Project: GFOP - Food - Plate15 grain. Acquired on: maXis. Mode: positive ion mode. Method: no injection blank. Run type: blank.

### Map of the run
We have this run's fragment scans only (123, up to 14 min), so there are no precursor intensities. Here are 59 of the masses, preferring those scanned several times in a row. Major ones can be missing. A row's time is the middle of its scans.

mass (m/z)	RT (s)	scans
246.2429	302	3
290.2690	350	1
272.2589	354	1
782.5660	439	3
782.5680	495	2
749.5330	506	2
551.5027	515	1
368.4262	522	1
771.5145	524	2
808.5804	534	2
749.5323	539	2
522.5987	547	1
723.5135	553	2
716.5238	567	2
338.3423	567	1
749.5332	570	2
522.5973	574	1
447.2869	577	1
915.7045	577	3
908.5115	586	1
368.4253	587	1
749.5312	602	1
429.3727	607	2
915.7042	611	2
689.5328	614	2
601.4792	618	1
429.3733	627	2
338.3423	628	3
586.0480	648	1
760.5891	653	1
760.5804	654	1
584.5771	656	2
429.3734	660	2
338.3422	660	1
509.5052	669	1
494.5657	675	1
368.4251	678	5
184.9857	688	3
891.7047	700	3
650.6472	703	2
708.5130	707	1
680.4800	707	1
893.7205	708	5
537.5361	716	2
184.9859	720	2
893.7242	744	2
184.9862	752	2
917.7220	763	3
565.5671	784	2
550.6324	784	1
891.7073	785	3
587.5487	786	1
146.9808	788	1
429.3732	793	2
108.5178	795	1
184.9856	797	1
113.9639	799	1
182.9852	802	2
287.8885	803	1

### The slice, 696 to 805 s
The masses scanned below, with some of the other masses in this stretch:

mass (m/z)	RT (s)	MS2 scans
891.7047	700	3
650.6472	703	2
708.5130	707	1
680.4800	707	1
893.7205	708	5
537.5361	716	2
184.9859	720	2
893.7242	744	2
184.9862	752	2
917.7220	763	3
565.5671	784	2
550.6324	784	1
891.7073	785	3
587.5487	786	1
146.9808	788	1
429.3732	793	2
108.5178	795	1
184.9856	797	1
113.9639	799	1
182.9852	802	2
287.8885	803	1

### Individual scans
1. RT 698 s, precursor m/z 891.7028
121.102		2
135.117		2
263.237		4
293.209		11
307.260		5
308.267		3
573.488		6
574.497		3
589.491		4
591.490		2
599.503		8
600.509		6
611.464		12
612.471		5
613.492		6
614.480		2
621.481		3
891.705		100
Ion formula probably C55H96NaO7+.
Fragment ions: 121.102 = C9H13+; 135.117 = C10H15+; 263.237 = C18H31O+; 293.209 = C16H30NaO3+; 307.260 = C18H36NaO2+; 574.497 = C37H66O4+•; 612.471 = C37H65NaO5+•; 891.705 = precursor

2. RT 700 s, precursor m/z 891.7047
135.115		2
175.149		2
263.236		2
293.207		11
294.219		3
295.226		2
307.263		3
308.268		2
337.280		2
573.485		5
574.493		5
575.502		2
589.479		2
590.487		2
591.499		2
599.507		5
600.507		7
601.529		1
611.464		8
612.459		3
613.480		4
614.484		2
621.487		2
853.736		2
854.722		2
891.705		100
The ion is C55H96NaO7+. Confidence 0.94. Class: Glycerolipids.
Fragment ions: 294.219 = C18H30O3+•; 295.226 = C18H31O3+; 307.263 = C20H35O2+; 589.479 = C35H66NaO5+; 591.499 = C37H67O5+; 601.529 = C41H70NaO+; 891.705 = precursor

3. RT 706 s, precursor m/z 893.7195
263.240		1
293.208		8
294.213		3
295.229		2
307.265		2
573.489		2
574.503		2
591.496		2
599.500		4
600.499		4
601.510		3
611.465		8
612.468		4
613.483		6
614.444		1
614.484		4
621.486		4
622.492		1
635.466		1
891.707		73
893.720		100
The ion is C55H98NaO7+.

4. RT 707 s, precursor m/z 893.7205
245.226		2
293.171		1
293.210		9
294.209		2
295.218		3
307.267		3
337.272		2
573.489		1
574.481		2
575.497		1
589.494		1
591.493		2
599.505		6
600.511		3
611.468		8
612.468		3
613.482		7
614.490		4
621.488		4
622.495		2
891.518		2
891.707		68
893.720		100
The ion is C55H98NaO7+.

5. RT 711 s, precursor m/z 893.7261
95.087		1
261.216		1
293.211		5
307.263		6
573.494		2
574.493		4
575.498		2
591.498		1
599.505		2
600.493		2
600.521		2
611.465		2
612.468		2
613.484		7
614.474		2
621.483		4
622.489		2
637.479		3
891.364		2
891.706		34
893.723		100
The ion is C55H98NaO7+.

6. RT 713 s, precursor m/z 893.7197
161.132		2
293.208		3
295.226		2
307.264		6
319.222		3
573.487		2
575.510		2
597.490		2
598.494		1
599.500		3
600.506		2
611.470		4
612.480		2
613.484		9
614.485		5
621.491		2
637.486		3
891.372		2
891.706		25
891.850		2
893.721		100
The ion is C55H98NaO7+.

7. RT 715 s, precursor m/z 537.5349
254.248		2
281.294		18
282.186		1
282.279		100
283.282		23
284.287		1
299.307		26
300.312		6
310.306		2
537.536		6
Tentatively N-[2-(hexadecanoylamino)ethyl]hexadecanamide, CCCCCCCCCCCCCCCC(=O)NCCNC(=O)CCCCCCCCCCCCCCC or a related isomer (C34H68N2O2, [M+H]+). Confidence 0.53. Class: Fatty Acyls.
Fragment ions: 281.294 = C18H37N2+; 282.279 = C18H36NO+; 299.307 = C18H39N2O+; 537.536 = precursor

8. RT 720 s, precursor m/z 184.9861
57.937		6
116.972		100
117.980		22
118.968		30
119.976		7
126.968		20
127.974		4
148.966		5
Likely inorganic or metal-containing ion. Confidence 0.80.

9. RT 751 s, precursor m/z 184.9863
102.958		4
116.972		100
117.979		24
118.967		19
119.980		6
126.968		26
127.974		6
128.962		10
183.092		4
Likely inorganic or metal-containing ion. Confidence 0.80.

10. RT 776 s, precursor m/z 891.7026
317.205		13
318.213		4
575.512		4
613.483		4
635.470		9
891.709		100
Ion formula probably C55H96NaO7+. A better scan would help confirm this.

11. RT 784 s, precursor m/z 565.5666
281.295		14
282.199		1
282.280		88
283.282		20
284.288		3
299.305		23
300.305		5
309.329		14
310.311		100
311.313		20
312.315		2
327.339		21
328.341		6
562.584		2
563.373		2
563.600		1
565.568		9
Likely formula C36H72N2O2 ([M+H]+, ion C36H73N2O2+). Confidence 0.99. Class: Fatty Acyls.
Fragment ions: 281.295 = C18H37N2+; 282.280 = C18H36NO+; 299.305 = C18H39N2O+; 310.311 = C20H40NO+; 327.339 = C20H43N2O+; 565.568 = precursor
Chance of each structure for C36H72N2O2 [M+H]+: N-[2-(hexadecanoylamino)ethyl]octadecanamide, CCCCCCCCCCCCCCCCCC(=O)NCCNC(=O)CCCCCCCCCCCCCCC (0.56); other (0.44)

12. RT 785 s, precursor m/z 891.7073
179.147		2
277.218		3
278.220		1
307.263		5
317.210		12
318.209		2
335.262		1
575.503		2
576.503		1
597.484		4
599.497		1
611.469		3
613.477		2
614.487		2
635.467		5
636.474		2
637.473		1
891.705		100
Ion formula probably C55H96NaO7+.
Fragment ions: 307.263 = C20H35O2+; 597.484 = C37H66NaO4+; 611.469 = C39H63O5+; 613.477 = C37H66NaO5+; 635.467 = C39H64NaO5+; 636.474 = C39H65NaO5+•; 891.705 = precursor

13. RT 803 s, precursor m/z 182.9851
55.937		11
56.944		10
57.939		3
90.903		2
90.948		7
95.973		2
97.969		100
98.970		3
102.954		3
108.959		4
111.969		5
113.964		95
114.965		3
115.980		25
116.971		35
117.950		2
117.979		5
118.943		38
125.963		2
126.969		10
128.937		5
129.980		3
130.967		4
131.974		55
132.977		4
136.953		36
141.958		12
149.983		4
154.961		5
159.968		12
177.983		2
Likely inorganic or metal-containing ion. Confidence 0.80.

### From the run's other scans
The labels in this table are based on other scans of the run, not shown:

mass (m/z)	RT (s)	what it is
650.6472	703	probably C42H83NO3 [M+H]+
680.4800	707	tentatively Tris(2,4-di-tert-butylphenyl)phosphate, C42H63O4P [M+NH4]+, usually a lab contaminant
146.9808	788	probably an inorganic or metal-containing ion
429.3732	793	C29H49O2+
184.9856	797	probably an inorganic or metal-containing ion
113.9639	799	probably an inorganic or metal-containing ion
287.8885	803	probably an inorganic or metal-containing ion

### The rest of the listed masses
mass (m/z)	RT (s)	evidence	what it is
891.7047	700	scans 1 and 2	tentatively C55H96NaO7+
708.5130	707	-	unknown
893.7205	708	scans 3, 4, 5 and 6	probably C55H98NaO7+
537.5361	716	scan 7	tentatively N-[2-(hexadecanoylamino)ethyl]hexadecanamide or an isomer, C34H68N2O2 [M+H]+, usually a lab contaminant
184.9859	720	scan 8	probably an inorganic or metal-containing ion
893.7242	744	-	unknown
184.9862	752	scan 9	probably an inorganic or metal-containing ion
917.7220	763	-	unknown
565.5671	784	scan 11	probably C36H72N2O2 [M+H]+
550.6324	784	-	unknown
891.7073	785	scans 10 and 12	tentatively C55H96NaO7+
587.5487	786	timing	probably [M+Na]+ of the molecule that gives 565.5671 (C36H72N2O2)
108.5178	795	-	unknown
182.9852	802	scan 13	probably an inorganic or metal-containing ion

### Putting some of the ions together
- At 784 s, 2 masses probably come from one molecule, C36H72N2O2: 565.5671 [M+H]+ and 587.5487 [M+Na]+.